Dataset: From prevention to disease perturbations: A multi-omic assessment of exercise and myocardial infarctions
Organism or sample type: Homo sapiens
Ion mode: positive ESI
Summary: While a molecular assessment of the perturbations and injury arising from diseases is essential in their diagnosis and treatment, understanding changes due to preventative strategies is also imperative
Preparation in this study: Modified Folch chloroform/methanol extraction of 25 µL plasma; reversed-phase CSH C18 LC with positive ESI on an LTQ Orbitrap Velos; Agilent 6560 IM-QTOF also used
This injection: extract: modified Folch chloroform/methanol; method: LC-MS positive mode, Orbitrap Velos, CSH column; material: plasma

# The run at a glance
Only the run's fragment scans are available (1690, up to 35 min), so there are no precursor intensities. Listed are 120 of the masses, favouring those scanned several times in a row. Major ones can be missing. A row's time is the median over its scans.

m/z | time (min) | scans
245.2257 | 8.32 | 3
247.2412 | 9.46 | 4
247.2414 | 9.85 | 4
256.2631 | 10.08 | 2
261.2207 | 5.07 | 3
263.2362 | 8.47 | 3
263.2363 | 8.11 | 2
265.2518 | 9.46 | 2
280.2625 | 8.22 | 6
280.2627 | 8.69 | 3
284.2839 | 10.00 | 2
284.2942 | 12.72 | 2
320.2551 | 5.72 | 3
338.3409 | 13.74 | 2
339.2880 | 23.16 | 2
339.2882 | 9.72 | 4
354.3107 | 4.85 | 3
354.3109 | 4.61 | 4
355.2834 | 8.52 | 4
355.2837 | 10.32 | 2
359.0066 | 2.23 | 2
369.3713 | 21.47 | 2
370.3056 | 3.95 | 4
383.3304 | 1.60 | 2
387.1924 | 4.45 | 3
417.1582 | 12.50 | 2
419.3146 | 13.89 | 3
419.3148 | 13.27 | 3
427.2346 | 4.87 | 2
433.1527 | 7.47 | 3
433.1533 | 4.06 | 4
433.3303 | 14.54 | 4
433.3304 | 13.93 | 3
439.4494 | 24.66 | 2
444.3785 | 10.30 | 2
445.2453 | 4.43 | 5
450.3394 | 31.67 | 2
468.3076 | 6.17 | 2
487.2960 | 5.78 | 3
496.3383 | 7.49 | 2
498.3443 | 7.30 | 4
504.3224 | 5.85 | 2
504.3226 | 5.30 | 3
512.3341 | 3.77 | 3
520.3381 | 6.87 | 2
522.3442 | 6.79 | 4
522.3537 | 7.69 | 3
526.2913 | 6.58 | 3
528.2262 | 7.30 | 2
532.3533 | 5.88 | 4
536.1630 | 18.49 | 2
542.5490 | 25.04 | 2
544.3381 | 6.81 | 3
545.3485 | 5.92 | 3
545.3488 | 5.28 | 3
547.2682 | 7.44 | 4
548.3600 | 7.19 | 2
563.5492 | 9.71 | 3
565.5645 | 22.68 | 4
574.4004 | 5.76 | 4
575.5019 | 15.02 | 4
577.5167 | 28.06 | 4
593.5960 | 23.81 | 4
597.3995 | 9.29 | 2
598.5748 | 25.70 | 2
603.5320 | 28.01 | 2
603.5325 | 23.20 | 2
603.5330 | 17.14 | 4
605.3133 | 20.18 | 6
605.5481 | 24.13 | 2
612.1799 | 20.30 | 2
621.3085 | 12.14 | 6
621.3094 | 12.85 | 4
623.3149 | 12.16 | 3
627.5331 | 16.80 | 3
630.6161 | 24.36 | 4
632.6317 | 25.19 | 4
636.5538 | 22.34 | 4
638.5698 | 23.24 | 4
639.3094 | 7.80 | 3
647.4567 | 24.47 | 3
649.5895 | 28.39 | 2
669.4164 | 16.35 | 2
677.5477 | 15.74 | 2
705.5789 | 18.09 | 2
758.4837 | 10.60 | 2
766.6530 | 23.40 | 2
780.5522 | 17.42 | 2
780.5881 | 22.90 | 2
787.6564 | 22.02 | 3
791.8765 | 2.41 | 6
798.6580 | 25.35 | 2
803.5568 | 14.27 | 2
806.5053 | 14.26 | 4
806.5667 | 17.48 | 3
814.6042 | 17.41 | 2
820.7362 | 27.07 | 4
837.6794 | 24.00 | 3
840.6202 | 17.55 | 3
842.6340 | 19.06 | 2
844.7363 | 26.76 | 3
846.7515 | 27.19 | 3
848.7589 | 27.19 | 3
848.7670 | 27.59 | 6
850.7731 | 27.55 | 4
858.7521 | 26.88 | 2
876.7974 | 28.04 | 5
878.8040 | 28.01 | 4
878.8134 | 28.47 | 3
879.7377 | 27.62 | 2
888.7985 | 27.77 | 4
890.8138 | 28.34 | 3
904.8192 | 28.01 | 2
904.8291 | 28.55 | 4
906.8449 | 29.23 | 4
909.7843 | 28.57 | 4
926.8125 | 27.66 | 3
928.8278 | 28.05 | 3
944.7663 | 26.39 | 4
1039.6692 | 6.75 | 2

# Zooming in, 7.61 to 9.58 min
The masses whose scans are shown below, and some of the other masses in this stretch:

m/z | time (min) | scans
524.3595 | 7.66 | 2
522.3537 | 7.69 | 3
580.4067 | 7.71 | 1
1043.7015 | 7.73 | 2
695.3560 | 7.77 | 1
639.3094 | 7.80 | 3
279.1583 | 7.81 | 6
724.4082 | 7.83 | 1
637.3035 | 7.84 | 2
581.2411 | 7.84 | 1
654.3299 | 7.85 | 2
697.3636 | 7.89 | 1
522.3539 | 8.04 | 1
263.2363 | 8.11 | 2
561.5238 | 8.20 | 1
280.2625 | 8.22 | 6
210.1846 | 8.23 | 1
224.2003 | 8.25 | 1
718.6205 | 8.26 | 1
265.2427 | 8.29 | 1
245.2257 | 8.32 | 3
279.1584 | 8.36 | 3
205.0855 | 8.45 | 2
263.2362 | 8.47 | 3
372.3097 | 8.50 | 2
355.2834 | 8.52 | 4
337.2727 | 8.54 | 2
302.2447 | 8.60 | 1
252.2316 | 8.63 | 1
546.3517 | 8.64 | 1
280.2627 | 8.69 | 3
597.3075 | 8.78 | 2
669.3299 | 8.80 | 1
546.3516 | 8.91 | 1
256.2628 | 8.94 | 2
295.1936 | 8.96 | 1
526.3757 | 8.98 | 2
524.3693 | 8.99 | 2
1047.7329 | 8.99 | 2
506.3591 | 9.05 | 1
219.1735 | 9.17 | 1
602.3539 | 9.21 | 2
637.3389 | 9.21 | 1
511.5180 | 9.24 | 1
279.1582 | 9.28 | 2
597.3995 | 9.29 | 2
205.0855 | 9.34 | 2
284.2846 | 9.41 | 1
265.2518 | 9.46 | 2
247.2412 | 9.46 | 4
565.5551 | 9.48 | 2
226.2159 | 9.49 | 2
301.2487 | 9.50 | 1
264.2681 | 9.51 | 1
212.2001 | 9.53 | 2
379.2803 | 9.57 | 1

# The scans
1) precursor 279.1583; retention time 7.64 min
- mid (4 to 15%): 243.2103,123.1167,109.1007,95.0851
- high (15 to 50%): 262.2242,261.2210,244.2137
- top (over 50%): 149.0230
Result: Ion C16H23O4+, likely [M+H]+ of C16H22O4; structure open. Likely class: Benzene and substituted derivatives.
Annotated peaks:
- 95.0851 C7H11+
- 109.1007 C8H13+
- 123.1167 C9H15+
- 149.0230 C8H5O3+

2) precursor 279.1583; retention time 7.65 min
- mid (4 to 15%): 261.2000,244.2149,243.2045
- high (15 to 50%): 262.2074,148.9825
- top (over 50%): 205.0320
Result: Best ion formula, uncertain: C16H23O4+. Much of the strong signal is not assigned to this ion.

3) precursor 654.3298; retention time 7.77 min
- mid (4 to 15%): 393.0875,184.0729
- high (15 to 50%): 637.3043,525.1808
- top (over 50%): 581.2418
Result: Best ion formula, uncertain: C33H54NO8P2+.
Annotated peaks:
- 184.0729 C5H15NO4P+
- 525.1808 C25H35O8P2+
- 581.2418 C29H43O8P2+ loss of C4H11N
- 637.3043 C33H51O8P2+ loss of NH3
Chance of each structure for C33H50O8P2 [M+NH4]+:
- CC(C)(C)c1ccc(OP2(=O)OCC3(CO2)COP(=O)(Oc2ccc(C(C)(C)C)cc2C(C)(C)C)OC3)c(C(C)(C)C)c1 0.33
- not listed 0.67

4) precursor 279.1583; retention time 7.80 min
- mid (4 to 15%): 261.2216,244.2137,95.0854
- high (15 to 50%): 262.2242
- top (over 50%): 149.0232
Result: Ion C16H23O4+, likely [M+H]+ of C16H22O4; structure open. Likely class: Benzene and substituted derivatives. A better scan would help confirm this.
Annotated peaks:
- 95.0854 C7H11+
- 149.0232 C8H5O3+
Chance of each structure for C16H22O4 [M+H]+:
- Dibutyl phthalate, CCCCOC(=O)c1ccccc1C(=O)OCCCC 0.11
- Diisobutyl phthalate, CC(C)COC(=O)c1ccccc1C(=O)OCC(C)C 0.09
- MEHP, CCCCC(CC)COC(=O)c1ccccc1C(=O)O 0.03
- not listed 0.77

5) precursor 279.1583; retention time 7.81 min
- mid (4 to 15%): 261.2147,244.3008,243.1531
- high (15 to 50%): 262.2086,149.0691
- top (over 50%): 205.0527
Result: Ion formula C16H23O4+; adduct and structure open. A better scan would help confirm this. Much of the strong signal is not assigned to this ion.

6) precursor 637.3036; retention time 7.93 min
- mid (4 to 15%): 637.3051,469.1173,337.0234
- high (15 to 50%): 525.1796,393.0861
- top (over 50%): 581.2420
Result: Neutral losses: C4H8 to 581.2420. Candidate ion formulas, none certain: C29H49O15+ 0.71. The first would be C29H48O15 as [M+H]+. Assuming C29H49O15+: assigned product ions: 581.2420 C25H41O15+, 525.1796 C21H33O15+, 469.1173 C17H25O15+, 393.0861 C11H21O15+.

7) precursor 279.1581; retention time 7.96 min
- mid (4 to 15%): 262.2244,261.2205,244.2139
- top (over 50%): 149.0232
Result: Ion C16H23O4+, likely [M+H]+ of C16H22O4; structure open. A better scan would help confirm this.
Annotated peaks:
- 149.0232 C8H5O3+
Chance of each structure for C16H22O4 [M+H]+:
- Dibutyl phthalate, CCCCOC(=O)c1ccccc1C(=O)OCCCC 0.11
- Diisobutyl phthalate, CC(C)COC(=O)c1ccccc1C(=O)OCC(C)C 0.06
- not listed 0.83

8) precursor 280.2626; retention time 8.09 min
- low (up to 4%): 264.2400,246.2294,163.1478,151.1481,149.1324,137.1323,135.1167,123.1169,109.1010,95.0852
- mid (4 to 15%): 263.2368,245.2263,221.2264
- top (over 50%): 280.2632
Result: Likely the lipid FA 18:2 amide (C18H33NO, [M+H]+).
Annotated peaks:
- 95.0852 C7H11+
- 109.1010 C8H13+
- 123.1169 C9H15+
- 135.1167 C10H15+
- 137.1323 C10H17+
- 149.1324 C11H17+
- 151.1481 C11H19+
- 163.1478 C12H19+
- 221.2264 C16H29+ loss of C2H5NO
- 245.2263 C18H29+ loss of H2O + NH3
- 263.2368 C18H31O+ loss of NH3
- 280.2632 precursor

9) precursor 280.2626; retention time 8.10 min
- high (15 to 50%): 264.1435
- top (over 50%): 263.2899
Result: Best ion formula, uncertain: C18H34NO+. Much of the strong signal is not assigned to this ion.

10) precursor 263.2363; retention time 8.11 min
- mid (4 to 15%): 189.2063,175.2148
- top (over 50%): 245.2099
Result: Best ion formula, uncertain: C18H31O+. This ion alone may not settle the call. Much of the strong signal is not assigned to this ion.

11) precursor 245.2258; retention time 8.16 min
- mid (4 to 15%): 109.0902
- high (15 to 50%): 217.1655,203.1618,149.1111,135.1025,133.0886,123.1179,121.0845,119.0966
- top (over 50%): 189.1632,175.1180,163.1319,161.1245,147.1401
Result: Ion formula C18H29+; adduct and structure open. May be an in-source fragment. Much of the strong signal is not assigned to this ion.

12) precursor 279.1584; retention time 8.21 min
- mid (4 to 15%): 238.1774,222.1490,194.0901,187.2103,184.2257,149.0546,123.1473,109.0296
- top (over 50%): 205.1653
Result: Ion formula C16H23O4+; adduct and structure open. A better scan would help confirm this. Much of the strong signal is not assigned to this ion.

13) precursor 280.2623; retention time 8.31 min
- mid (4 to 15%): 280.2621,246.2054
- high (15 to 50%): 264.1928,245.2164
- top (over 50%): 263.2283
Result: Ion formula C18H34NO+; adduct and structure open. A better scan would help confirm this. Much of the strong signal is not assigned to this ion.

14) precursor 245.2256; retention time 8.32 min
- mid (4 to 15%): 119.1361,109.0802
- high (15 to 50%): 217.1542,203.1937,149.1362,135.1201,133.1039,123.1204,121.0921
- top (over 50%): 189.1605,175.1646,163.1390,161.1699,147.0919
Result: Ion formula C18H29+; adduct and structure open. May be an in-source fragment. Much of the strong signal is not assigned to this ion.

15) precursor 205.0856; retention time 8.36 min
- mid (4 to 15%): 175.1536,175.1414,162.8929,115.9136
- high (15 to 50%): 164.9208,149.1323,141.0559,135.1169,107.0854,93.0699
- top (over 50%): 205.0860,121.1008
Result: Ion formula C12H13O3+; adduct and structure open. A better scan would help confirm this.

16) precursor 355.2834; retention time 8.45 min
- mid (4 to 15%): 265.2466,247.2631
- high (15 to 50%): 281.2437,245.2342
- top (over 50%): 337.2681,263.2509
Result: Best ion formula, uncertain: C21H39O4+. A better scan would help confirm this. Much of the strong signal is not assigned to this ion.

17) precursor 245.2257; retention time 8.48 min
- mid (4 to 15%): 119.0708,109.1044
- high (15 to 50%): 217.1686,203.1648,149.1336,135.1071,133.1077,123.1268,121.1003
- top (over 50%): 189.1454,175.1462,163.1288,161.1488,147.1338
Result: Ion formula C18H29+; adduct and structure open. May be an in-source fragment. Much of the strong signal is not assigned to this ion.

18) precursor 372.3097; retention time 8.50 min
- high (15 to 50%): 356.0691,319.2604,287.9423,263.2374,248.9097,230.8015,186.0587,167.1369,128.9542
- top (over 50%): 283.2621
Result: Ion formula C21H42NO4+; adduct and structure open.

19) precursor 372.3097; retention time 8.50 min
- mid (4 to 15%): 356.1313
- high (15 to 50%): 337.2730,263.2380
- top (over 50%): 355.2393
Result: Ion formula C21H42NO4+; adduct and structure open. Much of the strong signal is not assigned to this ion.

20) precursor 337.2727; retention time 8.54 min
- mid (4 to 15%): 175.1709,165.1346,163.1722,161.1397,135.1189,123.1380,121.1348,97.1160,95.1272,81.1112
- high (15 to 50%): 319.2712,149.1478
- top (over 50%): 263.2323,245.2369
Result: Best ion formula, uncertain: C21H37O3+. Much of the strong signal is not assigned to this ion.

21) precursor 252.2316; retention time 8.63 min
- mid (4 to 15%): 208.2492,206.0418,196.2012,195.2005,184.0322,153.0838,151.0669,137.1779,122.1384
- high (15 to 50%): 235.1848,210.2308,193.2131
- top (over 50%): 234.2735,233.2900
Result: Best ion formula, uncertain: C16H30NO+. A better scan would help confirm this.

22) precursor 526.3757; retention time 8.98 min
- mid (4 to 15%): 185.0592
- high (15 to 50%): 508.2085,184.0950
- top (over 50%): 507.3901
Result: Best ion formula, uncertain: C26H55NO7P+. What was isolated is the M+2 isotope of that ion.

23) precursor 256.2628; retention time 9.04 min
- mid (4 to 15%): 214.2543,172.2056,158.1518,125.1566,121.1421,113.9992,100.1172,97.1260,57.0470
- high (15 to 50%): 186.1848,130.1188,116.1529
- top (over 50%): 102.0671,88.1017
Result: Best ion formula, uncertain: C16H34NO+. A better scan would help confirm this.

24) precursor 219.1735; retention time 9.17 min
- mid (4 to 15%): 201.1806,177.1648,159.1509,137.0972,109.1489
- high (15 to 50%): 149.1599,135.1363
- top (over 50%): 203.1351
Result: Best ion formula, uncertain: C15H23O+. A better scan would help confirm this. Much of the strong signal is not assigned to this ion.

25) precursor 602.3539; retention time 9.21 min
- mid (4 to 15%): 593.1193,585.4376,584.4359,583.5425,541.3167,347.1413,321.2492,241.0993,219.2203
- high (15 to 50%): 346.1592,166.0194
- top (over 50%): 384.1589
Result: Ion formula C34H49N3NaO5+; adduct and structure open. A better scan would help confirm this.

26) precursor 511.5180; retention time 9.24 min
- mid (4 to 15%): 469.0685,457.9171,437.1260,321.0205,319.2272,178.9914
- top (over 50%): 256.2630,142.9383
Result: Best ion formula, uncertain: C32H67N2O2+. A better scan would help confirm this. Much of the strong signal is not assigned to this ion.

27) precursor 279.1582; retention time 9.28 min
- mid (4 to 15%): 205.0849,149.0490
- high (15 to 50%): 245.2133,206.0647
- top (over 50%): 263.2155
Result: Ion formula C16H23O4+; adduct and structure open. A better scan would help confirm this. Much of the strong signal is not assigned to this ion.

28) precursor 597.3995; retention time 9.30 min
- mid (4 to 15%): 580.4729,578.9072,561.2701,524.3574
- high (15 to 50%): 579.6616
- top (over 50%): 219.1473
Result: Best ion formula, uncertain: C34H53N4O5+. This ion alone may not settle the call.

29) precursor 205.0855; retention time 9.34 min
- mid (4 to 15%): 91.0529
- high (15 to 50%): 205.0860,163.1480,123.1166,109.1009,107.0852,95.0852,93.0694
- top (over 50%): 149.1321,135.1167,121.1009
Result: Ion formula C12H13O3+; adduct and structure open.

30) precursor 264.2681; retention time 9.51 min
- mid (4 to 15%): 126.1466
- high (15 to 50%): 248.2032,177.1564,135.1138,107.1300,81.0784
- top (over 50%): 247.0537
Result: Best ion formula, uncertain: C18H34N+. A better scan would help confirm this. Much of the strong signal is not assigned to this ion.

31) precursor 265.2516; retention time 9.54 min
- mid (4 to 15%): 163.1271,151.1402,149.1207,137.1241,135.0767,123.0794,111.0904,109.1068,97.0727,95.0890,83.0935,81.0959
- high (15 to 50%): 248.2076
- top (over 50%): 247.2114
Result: Best ion formula, uncertain: C18H33O+. A better scan would help confirm this. Much of the strong signal is not assigned to this ion.

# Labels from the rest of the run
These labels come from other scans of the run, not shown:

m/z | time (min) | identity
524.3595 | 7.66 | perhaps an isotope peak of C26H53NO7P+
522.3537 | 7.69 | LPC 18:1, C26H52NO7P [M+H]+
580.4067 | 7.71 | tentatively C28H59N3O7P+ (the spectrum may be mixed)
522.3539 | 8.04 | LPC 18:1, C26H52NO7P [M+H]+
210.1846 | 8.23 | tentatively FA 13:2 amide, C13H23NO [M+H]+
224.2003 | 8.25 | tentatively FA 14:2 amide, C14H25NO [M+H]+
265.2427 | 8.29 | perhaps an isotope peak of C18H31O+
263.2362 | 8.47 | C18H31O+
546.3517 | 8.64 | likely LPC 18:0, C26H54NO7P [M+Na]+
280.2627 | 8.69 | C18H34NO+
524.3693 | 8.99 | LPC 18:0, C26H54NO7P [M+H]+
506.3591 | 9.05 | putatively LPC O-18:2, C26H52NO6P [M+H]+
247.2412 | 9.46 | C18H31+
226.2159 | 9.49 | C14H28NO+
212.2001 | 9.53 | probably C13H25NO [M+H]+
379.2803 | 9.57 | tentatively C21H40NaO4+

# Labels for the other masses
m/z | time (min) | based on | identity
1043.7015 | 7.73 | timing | probably [2M+H]+ of the molecule that gives 522.3537 (LPC 18:1)
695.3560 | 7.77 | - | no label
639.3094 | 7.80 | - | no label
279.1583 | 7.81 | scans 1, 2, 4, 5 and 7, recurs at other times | probably C16H22O4 [M+H]+ (perhaps background, or a peak's tail)
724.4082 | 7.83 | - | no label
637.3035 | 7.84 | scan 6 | no label
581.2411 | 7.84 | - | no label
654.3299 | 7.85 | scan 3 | tentatively C33H54NO8P2+
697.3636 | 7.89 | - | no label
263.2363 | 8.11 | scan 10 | tentatively C18H31O+ (the spectrum may be mixed)
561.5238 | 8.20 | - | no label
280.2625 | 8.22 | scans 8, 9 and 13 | likely FA 18:2 amide, C18H33NO [M+H]+
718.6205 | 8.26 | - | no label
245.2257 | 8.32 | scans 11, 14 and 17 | probably C18H29+ (the spectrum may be mixed)
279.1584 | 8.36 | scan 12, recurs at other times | probably C16H23O4+ (the spectrum may be mixed) (perhaps background, or a peak's tail)
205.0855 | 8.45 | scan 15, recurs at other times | probably C12H13O3+ (perhaps background, or a peak's tail)
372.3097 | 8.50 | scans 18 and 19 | probably C21H42NO4+
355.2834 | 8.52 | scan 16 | tentatively C21H39O4+ (the spectrum may be mixed)
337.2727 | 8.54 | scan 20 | tentatively C21H37O3+ (the spectrum may be mixed)
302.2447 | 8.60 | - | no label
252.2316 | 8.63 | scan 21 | tentatively C16H30NO+
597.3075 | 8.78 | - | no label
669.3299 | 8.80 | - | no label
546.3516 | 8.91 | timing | probably [M+Na]+ of the molecule that gives 524.3693 (LPC 18:0)
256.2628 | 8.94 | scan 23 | tentatively C16H34NO+
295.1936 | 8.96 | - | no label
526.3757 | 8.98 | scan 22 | perhaps an isotope peak of C26H55NO7P+
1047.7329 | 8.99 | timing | probably [2M+H]+ of the molecule that gives 524.3693 (LPC 18:0)
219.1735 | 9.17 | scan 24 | tentatively C15H23O+ (the spectrum may be mixed)
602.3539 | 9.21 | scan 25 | probably C34H49N3NaO5+
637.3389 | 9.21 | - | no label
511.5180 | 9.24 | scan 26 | tentatively C32H67N2O2+ (the spectrum may be mixed)
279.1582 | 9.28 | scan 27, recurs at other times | probably C16H23O4+ (the spectrum may be mixed) (perhaps background, or a peak's tail)
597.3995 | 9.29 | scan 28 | tentatively C34H53N4O5+
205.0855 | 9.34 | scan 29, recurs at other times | probably C12H13O3+ (perhaps background, or a peak's tail)
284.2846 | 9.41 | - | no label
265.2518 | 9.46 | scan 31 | tentatively C18H33O+ (the spectrum may be mixed)
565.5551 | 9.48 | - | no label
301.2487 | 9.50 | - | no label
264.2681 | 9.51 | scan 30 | tentatively C18H34N+ (the spectrum may be mixed)

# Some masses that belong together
- At 7.69 min, 2 masses probably come from one molecule, LPC 18:1 (C26H52NO7P): 522.3537 [M+H]+ and 1043.7015 [2M+H]+.
- At 8.99 min, 3 masses probably come from one molecule, LPC 18:0 (C26H54NO7P): 524.3693 [M+H]+, 546.3516 [M+Na]+ and 1047.7329 [2M+H]+.